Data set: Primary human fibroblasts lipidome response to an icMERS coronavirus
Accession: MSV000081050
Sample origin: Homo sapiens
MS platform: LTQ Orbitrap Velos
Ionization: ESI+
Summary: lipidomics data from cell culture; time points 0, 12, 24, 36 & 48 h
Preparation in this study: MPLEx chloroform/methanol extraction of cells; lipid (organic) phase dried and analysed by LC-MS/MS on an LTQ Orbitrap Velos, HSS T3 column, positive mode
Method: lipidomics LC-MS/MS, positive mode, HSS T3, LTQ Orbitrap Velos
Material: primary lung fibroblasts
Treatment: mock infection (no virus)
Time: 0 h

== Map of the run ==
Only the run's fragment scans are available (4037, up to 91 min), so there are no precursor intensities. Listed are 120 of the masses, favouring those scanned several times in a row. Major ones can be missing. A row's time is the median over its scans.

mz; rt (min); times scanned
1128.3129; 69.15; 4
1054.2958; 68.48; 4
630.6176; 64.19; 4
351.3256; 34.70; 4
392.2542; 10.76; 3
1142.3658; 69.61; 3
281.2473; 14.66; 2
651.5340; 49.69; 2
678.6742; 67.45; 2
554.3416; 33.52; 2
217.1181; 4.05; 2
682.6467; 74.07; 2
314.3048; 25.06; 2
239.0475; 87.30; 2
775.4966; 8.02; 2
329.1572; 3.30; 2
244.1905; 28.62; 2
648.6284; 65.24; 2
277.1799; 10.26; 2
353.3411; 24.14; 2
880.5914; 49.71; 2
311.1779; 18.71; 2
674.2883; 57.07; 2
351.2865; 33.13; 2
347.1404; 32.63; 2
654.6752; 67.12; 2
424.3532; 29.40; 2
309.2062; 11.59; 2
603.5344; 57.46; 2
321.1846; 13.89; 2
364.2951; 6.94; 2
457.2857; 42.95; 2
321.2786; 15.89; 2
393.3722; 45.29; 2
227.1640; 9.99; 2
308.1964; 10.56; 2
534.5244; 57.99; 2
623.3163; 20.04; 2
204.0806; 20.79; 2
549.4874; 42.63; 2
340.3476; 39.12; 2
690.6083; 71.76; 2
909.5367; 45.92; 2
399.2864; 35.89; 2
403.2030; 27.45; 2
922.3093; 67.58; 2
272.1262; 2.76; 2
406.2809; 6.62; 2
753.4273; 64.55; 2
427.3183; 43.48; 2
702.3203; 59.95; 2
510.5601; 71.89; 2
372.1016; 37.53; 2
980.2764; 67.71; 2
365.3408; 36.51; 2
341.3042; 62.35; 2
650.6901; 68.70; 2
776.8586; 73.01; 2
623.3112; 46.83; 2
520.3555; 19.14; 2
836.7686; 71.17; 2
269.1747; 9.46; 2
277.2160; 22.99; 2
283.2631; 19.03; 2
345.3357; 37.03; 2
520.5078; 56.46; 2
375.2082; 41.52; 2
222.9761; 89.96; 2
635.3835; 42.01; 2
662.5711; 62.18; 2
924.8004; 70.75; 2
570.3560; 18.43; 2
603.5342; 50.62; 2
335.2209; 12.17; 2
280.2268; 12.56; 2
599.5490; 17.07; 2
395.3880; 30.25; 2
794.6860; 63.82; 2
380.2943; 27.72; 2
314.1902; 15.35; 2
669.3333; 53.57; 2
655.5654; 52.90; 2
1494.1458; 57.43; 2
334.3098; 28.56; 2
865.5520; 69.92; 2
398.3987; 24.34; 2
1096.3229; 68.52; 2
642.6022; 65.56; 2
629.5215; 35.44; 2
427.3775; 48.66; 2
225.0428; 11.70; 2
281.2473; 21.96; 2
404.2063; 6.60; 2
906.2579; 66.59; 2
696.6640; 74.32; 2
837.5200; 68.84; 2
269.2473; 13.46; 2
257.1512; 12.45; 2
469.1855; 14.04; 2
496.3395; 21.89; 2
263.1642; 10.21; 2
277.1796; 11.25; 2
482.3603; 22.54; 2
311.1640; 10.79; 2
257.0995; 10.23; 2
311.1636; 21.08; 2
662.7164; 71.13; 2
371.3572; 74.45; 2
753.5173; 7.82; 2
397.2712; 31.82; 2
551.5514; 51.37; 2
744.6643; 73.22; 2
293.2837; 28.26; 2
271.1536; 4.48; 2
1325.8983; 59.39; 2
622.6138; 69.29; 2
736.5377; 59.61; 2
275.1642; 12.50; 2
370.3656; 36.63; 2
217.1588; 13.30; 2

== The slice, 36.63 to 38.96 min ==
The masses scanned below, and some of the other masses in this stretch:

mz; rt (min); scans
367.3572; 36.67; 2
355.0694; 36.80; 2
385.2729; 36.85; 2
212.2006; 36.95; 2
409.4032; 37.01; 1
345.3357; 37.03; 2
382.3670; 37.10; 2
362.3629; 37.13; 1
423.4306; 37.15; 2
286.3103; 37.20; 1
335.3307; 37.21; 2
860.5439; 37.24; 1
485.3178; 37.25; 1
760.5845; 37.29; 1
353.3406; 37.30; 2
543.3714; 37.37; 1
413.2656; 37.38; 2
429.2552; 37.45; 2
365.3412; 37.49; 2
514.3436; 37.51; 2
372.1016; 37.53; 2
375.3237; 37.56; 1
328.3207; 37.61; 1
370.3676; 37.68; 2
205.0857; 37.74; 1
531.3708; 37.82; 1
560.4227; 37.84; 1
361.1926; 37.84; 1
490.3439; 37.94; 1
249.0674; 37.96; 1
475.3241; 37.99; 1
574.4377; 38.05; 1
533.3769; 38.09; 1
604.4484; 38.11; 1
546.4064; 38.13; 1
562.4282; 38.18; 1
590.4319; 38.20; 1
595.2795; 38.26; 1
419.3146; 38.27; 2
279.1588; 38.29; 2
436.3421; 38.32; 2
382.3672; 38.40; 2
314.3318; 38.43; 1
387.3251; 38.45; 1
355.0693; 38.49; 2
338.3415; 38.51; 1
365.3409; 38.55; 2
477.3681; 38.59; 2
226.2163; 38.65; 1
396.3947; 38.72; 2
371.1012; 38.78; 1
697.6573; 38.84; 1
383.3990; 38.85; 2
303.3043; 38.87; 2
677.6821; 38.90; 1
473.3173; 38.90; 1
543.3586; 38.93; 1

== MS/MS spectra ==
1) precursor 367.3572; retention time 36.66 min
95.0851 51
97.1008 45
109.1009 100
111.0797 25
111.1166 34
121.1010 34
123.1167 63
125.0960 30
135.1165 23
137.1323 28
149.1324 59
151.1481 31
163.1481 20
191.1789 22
Ion C24H47O2+, likely [M+H]+ of C24H46O2; structure open. A better scan would help confirm this. (p = 0.79)

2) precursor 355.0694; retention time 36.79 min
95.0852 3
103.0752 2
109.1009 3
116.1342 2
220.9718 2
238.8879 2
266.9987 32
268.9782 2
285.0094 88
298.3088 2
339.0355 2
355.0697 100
Likely siloxane background ion. (p = 0.95)

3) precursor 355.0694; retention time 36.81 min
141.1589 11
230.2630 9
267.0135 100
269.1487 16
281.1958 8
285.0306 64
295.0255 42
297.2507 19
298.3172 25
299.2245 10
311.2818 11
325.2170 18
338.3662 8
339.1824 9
Likely siloxane background ion. A better scan would help confirm this. (p = 0.93)

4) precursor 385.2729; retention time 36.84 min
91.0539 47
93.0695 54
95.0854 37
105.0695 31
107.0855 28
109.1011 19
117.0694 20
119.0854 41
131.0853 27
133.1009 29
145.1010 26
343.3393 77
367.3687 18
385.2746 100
Fragments: 93.0695 C7H9+, 91.0539 C7H7+. The ion is C25H37O3+. (p = 1.00)

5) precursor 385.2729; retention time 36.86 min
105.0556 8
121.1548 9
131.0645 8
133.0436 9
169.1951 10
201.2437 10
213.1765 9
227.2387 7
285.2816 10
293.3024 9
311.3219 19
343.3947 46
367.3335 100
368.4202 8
The ion is C25H37O3+. A better scan would help confirm this. Much of the strong signal is not assigned to this ion.

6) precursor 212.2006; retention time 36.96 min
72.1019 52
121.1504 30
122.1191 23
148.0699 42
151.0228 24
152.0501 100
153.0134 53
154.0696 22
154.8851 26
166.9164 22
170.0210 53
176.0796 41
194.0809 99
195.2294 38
Tentative composition C13H26NO+. Much of the strong signal is not assigned to this ion.

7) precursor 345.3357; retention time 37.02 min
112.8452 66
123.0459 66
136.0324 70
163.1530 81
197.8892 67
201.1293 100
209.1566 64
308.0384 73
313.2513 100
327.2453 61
Tentative composition C21H45O3+.

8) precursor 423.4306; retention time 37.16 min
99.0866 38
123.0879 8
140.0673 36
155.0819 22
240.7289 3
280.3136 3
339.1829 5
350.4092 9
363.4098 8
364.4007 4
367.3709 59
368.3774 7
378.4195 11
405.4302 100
Tentative composition C27H55N2O+. A better scan would help confirm this. Much of the strong signal is not assigned to this ion.

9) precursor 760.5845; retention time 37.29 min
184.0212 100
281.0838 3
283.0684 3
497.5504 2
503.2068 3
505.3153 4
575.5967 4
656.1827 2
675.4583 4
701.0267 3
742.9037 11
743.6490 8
Tentative composition C42H83NO8P+.

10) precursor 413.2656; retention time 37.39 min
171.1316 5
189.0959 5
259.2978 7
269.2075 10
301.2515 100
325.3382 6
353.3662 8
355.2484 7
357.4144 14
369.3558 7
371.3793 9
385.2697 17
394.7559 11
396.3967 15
Precursor loses CO to 385.2697. Assigned ions: 385.2697 C23H38NaO3+, 301.2515 C21H33O+, 269.2075 C14H30NaO3+. Tentative composition C24H38NaO4+. (p = 0.68)

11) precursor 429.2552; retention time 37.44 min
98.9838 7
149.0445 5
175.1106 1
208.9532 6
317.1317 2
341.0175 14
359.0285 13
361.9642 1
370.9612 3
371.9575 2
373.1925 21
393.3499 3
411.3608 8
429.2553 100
Precursor loses C4H8 to 373.1925. Low-mass fragments fit 149.0445 C5H9O5+. Formula: undetermined. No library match.

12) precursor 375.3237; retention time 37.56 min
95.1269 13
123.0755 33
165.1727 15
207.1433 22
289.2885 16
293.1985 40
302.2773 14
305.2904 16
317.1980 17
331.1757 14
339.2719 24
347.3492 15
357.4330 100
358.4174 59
Tentative composition C23H44NaO2+. Another ion of the same compound would help confirm this. Much of the strong signal is not assigned to this ion.

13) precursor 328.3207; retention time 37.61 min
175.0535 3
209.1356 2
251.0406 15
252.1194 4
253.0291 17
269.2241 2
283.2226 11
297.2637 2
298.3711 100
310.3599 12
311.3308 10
Tentative composition C20H42NO2+. Much of the strong signal is not assigned to this ion.

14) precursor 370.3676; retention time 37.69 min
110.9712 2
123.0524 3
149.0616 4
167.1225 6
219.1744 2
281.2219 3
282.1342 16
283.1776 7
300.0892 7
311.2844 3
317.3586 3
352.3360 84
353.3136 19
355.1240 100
Tentative composition C23H48NO2+. Much of the strong signal is not assigned to this ion.

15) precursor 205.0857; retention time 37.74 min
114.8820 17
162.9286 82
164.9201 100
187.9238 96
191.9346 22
Tentative composition C12H13O3+.

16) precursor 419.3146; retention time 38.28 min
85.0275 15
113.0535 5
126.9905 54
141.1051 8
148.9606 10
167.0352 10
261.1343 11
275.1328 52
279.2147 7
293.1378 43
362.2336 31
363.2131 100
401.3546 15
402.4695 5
Tentative composition C26H43O4+. A better scan would help confirm this. Much of the strong signal is not assigned to this ion.

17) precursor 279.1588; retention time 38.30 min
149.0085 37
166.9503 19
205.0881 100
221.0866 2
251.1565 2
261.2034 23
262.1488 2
Tentative composition C16H23O4+. Much of the strong signal is not assigned to this ion.

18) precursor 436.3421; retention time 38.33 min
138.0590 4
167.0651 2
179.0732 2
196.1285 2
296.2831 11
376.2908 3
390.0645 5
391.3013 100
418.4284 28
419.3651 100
Tentative composition C26H46NO4+. A better scan would help confirm this. Much of the strong signal is not assigned to this ion.

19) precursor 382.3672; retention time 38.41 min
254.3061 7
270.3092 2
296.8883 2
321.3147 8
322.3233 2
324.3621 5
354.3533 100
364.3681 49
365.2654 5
The ion is C24H48NO2+. A better scan would help confirm this. Much of the strong signal is not assigned to this ion.

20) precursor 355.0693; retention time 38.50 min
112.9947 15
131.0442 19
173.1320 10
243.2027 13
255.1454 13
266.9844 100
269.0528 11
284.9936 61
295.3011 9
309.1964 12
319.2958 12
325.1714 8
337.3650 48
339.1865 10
Likely siloxane background ion. A better scan would help confirm this. (p = 0.93)

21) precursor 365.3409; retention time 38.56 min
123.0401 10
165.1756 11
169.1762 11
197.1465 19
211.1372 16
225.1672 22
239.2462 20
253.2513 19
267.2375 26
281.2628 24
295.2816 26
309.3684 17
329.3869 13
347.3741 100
The ion is C24H45O2+. A better scan would help confirm this. Much of the strong signal is not assigned to this ion.

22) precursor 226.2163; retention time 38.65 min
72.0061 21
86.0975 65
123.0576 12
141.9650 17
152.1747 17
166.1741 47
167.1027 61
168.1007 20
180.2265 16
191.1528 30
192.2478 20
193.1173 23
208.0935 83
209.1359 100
Tentative composition C14H28NO+. A better scan would help confirm this. Much of the strong signal is not assigned to this ion.

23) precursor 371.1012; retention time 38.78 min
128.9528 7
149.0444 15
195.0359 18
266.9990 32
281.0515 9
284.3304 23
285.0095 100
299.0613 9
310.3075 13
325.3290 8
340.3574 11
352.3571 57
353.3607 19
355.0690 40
Likely siloxane background ion. (p = 0.95)

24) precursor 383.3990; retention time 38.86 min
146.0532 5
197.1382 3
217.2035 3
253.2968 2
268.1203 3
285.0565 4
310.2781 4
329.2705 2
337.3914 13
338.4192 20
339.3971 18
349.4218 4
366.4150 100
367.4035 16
The ion is C24H51N2O+. A better scan would help confirm this. Much of the strong signal is not assigned to this ion.

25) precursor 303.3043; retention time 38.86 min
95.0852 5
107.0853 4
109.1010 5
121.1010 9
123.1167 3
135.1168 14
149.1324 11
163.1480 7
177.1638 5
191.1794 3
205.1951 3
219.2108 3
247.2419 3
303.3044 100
Fragment formulas: 163.1480 C12H19+, 149.1324 C11H17+, 135.1168 C10H15+, 121.1010 C9H13+. The ion is C22H39+. (p = 1.00)

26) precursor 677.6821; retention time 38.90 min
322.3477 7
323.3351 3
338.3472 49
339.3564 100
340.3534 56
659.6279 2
Tentative composition C44H87N2O2+. What was isolated is the M+2 isotope of that ion.

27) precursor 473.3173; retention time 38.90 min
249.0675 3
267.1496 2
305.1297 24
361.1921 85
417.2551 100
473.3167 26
Precursor loses C4H8 to 417.2551. Fragment formulas: 417.2551 C25H38O3P+, 361.1921 C21H30O3P+. Ion C29H46O3P+, likely [M+H]+ of C29H45O3P; structure open. (p = 0.70)

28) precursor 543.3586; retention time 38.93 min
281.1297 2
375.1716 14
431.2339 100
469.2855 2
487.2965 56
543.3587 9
Assigned ions: 487.2965 C29H44O4P+, 431.2339 C25H36O4P+, 375.1716 C21H28O4P+. Ion C33H52O4P+, likely [M+H]+ of C33H51O4P; structure open. (p = 0.91)

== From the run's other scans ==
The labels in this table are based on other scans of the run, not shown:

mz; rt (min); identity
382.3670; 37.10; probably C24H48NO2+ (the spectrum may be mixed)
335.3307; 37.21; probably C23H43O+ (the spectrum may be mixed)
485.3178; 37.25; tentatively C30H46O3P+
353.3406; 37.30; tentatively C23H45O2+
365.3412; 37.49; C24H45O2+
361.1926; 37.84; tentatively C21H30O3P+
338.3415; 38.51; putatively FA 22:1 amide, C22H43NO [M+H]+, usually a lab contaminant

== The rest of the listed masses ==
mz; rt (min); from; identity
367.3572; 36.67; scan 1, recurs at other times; probably C24H46O2 [M+H]+ (perhaps background, or a peak's tail)
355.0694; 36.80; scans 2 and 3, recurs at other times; probably a siloxane background ion (perhaps background, or a peak's tail)
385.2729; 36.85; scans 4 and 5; C25H37O3+
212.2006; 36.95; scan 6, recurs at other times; tentatively C13H26NO+ (the spectrum may be mixed) (perhaps background, or a peak's tail)
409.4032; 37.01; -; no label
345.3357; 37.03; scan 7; tentatively C21H45O3+
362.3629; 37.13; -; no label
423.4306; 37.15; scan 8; tentatively C27H55N2O+ (the spectrum may be mixed)
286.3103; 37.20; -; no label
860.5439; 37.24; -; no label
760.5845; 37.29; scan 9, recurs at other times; tentatively C42H83NO8P+ (perhaps background, or a peak's tail)
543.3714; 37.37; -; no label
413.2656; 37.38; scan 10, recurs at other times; tentatively C24H38NaO4+ (perhaps background, or a peak's tail)
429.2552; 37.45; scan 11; no label
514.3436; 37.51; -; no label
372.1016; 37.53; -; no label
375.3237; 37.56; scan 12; tentatively C23H44NaO2+ (the spectrum may be mixed)
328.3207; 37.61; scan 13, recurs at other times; tentatively C20H42NO2+ (the spectrum may be mixed) (perhaps background, or a peak's tail)
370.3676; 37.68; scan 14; tentatively C23H48NO2+ (the spectrum may be mixed)
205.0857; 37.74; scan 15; tentatively C12H13O3+
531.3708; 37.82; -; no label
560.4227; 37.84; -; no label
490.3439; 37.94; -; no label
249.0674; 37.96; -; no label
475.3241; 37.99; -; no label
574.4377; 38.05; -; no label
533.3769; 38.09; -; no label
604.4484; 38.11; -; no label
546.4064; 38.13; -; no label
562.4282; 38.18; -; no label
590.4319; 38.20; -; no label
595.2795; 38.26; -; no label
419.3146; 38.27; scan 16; tentatively C26H43O4+ (the spectrum may be mixed)
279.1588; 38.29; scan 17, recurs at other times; tentatively C16H23O4+ (the spectrum may be mixed) (perhaps background, or a peak's tail)
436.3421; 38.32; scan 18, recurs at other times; tentatively C26H46NO4+ (the spectrum may be mixed) (perhaps background, or a peak's tail)
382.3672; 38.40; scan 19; probably C24H48NO2+ (the spectrum may be mixed)
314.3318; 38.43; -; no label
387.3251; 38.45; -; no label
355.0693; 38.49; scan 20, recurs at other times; probably a siloxane background ion (perhaps background, or a peak's tail)
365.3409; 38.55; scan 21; probably C24H45O2+ (the spectrum may be mixed)
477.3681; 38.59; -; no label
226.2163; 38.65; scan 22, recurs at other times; tentatively C14H28NO+ (the spectrum may be mixed) (perhaps background, or a peak's tail)
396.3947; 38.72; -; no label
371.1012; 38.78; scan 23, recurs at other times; probably a siloxane background ion (perhaps background, or a peak's tail)
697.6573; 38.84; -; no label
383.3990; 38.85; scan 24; probably C24H51N2O+ (the spectrum may be mixed)
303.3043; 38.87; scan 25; C22H39+
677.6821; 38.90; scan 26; perhaps an isotope peak of C44H87N2O2+
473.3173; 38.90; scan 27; probably C29H45O3P [M+H]+
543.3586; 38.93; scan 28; probably C33H51O4P [M+H]+